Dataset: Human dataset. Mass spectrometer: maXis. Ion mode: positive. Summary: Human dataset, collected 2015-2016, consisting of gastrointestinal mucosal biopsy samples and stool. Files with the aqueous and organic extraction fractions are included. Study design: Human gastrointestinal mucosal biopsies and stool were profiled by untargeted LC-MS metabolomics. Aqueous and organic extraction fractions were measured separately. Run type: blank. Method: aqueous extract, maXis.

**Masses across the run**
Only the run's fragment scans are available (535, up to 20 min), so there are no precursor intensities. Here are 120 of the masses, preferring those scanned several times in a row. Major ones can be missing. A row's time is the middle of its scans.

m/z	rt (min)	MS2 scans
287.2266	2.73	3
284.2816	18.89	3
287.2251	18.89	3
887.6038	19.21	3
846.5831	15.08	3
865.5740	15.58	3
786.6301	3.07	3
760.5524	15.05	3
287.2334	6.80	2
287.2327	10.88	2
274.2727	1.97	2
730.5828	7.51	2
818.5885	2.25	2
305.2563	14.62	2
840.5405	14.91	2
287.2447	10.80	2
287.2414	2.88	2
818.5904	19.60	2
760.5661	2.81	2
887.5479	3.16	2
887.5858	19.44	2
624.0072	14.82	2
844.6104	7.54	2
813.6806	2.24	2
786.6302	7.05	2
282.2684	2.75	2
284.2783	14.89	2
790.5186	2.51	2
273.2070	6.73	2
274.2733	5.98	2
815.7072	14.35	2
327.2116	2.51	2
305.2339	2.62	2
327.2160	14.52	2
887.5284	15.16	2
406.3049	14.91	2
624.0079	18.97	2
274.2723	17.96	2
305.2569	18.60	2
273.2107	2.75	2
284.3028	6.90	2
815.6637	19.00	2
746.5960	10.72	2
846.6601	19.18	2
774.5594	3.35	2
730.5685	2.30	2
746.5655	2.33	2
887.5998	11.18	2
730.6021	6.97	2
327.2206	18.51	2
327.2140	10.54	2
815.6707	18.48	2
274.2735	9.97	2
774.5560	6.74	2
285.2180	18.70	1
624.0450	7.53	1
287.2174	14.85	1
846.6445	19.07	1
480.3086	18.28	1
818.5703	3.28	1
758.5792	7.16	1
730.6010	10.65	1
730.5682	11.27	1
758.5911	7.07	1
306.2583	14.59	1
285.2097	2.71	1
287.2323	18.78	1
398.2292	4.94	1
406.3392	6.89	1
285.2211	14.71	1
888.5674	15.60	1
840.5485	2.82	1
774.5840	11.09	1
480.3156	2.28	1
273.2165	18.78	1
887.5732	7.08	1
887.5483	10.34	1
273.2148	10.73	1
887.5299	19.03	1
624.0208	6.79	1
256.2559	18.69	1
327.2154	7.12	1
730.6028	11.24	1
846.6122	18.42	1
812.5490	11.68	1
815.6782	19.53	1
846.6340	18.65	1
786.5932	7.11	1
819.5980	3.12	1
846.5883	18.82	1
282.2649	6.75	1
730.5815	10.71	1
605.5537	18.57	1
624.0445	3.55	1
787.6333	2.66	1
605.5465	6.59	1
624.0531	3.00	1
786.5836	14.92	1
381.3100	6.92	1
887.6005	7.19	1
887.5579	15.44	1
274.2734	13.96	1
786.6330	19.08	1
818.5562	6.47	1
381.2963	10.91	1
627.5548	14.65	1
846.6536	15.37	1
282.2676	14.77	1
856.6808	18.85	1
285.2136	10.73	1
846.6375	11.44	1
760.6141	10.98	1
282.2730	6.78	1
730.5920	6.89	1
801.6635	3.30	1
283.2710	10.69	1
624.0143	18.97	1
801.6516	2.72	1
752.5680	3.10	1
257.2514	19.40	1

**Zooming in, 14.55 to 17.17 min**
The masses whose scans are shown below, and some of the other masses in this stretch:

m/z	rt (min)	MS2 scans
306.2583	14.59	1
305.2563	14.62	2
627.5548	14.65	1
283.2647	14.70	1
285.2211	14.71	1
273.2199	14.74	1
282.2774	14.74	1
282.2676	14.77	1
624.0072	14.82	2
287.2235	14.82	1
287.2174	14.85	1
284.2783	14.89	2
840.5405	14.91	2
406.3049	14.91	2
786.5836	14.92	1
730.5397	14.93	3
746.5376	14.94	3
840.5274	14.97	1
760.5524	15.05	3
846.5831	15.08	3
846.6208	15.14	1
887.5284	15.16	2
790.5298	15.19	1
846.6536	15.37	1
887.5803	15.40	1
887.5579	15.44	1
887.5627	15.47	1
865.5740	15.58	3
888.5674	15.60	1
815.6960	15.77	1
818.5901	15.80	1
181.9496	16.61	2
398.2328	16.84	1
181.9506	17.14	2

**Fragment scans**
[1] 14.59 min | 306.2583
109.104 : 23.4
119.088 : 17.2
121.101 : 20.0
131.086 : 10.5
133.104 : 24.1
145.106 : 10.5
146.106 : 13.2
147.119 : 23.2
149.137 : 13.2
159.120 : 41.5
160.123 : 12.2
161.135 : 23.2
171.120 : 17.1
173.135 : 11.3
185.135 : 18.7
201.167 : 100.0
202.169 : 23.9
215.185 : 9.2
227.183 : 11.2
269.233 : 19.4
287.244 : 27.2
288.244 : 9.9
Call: No confident formula. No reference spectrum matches.

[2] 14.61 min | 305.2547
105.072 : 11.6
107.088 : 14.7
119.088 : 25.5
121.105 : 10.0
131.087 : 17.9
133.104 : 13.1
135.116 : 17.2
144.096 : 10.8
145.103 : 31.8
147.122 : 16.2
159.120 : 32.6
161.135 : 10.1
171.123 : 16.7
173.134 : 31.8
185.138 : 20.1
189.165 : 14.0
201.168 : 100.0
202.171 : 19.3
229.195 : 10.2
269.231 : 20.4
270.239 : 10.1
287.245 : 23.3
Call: Neutral losses: H2O to 287.245. No confident formula. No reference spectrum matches.

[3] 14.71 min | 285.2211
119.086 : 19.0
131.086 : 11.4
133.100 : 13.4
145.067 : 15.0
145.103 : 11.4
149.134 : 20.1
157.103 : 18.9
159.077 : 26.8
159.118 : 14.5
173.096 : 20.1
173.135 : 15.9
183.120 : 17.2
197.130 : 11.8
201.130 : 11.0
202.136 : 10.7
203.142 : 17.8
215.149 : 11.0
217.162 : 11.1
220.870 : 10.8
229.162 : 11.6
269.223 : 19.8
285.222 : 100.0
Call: Small ions: 159.118 C12H15+, 131.086 C10H11+, 119.086 C9H11+. No confident formula. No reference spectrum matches.

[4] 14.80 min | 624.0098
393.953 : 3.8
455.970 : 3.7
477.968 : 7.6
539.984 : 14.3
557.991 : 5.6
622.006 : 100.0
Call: Reads as inorganic or metal-containing ion.

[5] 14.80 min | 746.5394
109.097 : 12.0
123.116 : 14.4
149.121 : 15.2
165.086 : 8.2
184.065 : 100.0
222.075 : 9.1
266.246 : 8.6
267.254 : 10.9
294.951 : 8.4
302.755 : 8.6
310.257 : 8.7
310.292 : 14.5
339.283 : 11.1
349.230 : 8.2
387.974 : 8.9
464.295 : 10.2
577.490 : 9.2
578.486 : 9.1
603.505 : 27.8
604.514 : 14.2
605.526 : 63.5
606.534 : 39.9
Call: Small ions: 123.116 C9H15+. No confident formula. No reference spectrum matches.

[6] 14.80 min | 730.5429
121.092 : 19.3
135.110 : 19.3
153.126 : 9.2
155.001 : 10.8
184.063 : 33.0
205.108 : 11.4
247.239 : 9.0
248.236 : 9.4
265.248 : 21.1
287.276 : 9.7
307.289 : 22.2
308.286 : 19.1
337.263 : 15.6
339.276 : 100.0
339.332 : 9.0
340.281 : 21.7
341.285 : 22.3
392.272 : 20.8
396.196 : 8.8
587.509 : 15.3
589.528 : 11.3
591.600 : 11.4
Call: Best ion formula, uncertain: C40H77NO8P+. This scan alone may not settle the call.
Peaks: 153.126 = C10H17O+; 205.108 = C9H17O5+; 247.239 = C18H31+; 248.236 = C17H30N+; 341.285 = C24H37O+; 589.528 = C35H74O4P+

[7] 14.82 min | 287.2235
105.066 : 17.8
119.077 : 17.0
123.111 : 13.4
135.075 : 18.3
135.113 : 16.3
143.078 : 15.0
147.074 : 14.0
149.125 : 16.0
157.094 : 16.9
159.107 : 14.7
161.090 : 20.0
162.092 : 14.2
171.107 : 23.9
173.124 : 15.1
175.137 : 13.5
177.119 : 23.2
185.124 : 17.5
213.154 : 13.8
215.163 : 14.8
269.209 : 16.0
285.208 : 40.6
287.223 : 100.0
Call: No confident formula. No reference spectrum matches.

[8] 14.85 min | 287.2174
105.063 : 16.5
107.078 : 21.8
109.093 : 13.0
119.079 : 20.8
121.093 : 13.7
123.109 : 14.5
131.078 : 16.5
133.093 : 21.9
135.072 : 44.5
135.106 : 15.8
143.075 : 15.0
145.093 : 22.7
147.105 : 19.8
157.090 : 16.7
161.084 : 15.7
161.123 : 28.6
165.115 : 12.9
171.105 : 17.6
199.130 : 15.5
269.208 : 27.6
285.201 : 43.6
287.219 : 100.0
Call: Neutral losses: H2O to 269.208. No confident formula. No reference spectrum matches.

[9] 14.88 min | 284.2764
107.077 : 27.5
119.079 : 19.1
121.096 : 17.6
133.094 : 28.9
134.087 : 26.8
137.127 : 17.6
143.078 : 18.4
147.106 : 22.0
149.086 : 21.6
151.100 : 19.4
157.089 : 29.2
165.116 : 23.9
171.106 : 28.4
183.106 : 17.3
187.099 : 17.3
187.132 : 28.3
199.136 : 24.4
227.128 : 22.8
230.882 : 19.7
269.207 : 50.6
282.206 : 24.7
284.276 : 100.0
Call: No confident formula. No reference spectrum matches.

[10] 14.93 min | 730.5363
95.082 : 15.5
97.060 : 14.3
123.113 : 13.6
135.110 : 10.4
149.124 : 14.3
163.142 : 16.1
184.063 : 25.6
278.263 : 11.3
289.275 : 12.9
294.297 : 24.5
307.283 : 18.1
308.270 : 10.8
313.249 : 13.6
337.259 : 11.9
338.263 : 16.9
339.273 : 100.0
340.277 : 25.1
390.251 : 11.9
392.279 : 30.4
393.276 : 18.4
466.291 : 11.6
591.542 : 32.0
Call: Best ion formula, uncertain: C40H77NO8P+.

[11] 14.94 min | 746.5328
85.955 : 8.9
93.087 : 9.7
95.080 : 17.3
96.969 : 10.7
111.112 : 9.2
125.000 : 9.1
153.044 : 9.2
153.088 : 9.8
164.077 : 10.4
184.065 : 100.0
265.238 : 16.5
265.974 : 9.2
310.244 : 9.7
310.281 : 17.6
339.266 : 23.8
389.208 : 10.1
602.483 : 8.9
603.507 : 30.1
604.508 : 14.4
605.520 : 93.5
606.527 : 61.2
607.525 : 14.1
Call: Tentatively the lipid PS 34:0 (C40H78NO10P, [M+H-H2O]+).

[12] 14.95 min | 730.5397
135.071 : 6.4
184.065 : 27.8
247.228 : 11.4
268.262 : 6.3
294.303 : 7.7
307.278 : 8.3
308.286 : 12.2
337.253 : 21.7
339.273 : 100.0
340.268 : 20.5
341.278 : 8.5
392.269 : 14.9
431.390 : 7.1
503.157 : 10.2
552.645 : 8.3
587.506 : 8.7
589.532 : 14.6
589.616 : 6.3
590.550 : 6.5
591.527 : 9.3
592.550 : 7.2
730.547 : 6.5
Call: Best ion formula, uncertain: C40H77NO8P+. This scan alone may not settle the call.
Peaks: 268.262 = C17H34NO+; 337.253 = C24H33O+; 431.390 = C29H51O2+; 587.506 = C38H67O4+; 589.532 = C35H74O4P+; 590.550 = C38H72NO3+

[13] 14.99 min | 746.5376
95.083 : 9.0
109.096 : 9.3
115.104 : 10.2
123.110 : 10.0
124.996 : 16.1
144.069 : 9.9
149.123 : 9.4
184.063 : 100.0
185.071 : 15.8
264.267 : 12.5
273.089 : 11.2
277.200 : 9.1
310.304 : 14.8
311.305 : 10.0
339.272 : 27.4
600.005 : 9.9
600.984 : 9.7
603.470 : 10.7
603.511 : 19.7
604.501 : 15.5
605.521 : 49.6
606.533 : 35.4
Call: Neutral losses: C2H8NO4P to 605.521. No confident formula. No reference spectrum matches.

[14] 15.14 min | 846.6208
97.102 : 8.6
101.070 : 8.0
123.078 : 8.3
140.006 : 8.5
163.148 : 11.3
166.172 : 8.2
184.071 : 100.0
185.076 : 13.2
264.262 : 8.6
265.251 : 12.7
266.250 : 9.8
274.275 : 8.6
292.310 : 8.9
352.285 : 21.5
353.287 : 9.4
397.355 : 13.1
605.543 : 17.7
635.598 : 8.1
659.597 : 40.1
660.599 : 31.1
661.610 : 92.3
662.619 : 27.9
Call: [M+H]+ of PS 40:1, C46H88NO10P (rule-based lipid annotation).
Peaks: 97.102 = C7H13+; 163.148 = C12H19+; 265.251 = C18H33O+; 274.275 = C16H36NO2+; 352.285 = C21H38NO3+; 635.598 = C41H79O4+; 659.597 = C43H79O4+; 660.599 = C39H83NO4P+; 661.610 = C43H81O4+; 662.619 = C39H85NO4P+

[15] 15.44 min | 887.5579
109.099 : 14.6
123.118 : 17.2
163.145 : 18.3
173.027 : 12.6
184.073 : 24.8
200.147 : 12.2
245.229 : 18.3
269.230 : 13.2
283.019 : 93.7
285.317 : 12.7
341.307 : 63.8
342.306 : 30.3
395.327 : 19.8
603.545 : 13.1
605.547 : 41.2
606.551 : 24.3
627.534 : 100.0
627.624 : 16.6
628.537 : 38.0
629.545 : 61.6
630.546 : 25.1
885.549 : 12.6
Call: Tentatively the lipid PI 36:1 (C45H85O13P, [M+Na]+).
Peaks: 123.118 = C9H15+; 285.317 = C19H41O+; 627.624 = C40H83O4+

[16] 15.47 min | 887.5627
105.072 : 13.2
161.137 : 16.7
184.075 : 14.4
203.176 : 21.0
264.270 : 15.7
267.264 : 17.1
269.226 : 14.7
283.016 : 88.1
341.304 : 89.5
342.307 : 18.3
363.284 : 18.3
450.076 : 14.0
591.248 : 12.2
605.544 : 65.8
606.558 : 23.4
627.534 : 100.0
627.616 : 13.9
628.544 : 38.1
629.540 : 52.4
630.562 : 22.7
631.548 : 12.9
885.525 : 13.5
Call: Likely formula C47H83O13P ([M+H]+, ion C47H84O13P+). Likely class: Glycerophospholipids.
Peaks: 269.226 = C20H29+; 283.016 = C15H8O4P+; 341.304 = C21H41O3+; 627.534 = C41H71O4+

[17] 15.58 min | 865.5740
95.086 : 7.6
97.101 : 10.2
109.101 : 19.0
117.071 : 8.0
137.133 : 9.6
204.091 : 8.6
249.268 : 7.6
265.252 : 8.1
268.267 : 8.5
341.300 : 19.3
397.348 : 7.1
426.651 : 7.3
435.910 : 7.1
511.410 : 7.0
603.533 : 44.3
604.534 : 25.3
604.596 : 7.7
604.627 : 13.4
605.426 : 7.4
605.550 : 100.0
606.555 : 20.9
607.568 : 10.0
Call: Likely the lipid PI 36:1 (C45H85O13P, [M+H]+).
Peaks: 95.086 = C7H11+; 97.101 = C7H13+; 109.101 = C8H13+; 137.133 = C10H17+; 265.252 = C18H33O+; 397.348 = C28H45O+; 511.410 = C27H60O6P+; 603.533 = C39H71O4+; 605.426 = C32H61O10+; 605.550 = C39H73O4+; 607.568 = C39H75O4+

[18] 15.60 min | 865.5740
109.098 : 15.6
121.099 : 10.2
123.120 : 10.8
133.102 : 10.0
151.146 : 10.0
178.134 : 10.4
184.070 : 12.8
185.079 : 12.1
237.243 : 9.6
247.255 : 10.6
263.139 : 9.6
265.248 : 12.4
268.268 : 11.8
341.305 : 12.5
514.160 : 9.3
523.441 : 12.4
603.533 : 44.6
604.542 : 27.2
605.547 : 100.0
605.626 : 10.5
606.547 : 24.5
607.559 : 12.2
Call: Likely the lipid PI 36:1 (C45H85O13P, [M+H]+).
Peaks: 133.102 = C10H13+; 151.146 = C11H19+; 185.079 = C9H13O4+; 263.139 = C12H24O4P+; 341.305 = C21H41O3+; 603.533 = C39H71O4+; 605.547 = C39H73O4+; 605.626 = C41H81O2+

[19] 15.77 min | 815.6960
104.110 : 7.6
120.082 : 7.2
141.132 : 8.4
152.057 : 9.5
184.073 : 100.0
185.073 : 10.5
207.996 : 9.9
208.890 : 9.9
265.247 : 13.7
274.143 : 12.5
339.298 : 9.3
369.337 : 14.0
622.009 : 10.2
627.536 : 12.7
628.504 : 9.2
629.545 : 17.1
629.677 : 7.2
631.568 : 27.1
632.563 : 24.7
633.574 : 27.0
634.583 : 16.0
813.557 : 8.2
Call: SM 42:1;O2, C47H95N2O6P, [M+H]+; sphingomyelin by its class-specific fragments.
Peaks: 184.073 = C5H15NO4P+; 274.143 = C16H20NO3+; 339.298 = C20H39N2O2+; 628.504 = C36H71NO5P+; 634.583 = C37H81NO4P+

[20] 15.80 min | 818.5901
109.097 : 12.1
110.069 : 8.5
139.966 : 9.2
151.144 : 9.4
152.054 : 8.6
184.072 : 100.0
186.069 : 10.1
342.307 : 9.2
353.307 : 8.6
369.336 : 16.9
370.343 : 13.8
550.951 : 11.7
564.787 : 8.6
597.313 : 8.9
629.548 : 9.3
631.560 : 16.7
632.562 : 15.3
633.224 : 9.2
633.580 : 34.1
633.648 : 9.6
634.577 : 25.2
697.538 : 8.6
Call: Lipid: PS 38:1 (C44H84NO10P, [M+H]+). Only the total of carbons and double bonds is known.
Peaks: 152.054 = C4H10NO5+; 369.336 = C23H45O3+; 629.548 = C41H73O4+; 632.562 = C40H74NO4+; 633.580 = C41H77O4+; 633.648 = C43H85O2+; 634.577 = C40H76NO4+; 697.538 = C37H78O9P+

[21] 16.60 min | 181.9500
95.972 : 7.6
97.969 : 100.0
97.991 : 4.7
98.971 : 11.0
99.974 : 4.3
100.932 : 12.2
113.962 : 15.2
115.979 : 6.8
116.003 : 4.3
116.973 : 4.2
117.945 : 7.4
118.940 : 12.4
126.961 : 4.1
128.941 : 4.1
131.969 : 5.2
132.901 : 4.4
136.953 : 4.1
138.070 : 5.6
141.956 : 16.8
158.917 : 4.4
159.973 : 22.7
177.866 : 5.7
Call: Reads as inorganic or metal-containing ion.

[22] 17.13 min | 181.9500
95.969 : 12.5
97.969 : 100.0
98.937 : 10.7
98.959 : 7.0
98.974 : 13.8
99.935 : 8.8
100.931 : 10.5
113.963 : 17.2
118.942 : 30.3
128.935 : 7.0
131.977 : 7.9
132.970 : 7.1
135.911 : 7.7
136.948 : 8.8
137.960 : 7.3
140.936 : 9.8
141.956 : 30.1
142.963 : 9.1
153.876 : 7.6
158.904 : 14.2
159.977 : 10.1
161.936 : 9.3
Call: Reads as inorganic or metal-containing ion. This scan alone may not settle the call.

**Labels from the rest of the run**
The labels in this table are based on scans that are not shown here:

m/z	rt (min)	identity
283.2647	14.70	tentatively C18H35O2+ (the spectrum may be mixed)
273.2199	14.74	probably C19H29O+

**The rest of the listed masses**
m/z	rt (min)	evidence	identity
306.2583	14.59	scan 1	unassigned
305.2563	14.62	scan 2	unassigned
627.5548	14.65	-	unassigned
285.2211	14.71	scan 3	unassigned
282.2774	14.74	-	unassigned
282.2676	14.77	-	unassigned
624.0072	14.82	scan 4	probably an inorganic or metal-containing ion
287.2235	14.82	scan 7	unassigned
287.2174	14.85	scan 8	unassigned
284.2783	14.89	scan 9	unassigned
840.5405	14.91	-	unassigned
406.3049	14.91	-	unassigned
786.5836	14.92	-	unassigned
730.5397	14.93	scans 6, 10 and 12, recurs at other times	tentatively C40H77NO8P+ (perhaps background, or a peak's tail)
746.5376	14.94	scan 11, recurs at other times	tentatively PS 34:0, C40H78NO10P [M+H-H2O]+ (perhaps background, or a peak's tail)
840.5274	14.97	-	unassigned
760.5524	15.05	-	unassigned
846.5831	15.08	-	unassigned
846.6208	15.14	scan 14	PS 40:1, C46H88NO10P [M+H]+
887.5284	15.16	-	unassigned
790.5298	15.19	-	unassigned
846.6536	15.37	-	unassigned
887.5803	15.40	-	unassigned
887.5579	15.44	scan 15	tentatively PI 36:1, C45H85O13P [M+Na]+
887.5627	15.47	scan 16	probably C47H83O13P [M+H]+
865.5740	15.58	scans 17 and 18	likely PI 36:1, C45H85O13P [M+H]+
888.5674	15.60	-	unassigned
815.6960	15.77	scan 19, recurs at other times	SM 42:1;O2, C47H95N2O6P [M+H]+ (perhaps background, or a peak's tail)
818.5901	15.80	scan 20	PS 38:1, C44H84NO10P [M+H]+
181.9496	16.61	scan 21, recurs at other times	probably an inorganic or metal-containing ion (perhaps background, or a peak's tail)
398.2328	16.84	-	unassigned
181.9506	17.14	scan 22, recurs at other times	probably an inorganic or metal-containing ion (perhaps background, or a peak's tail)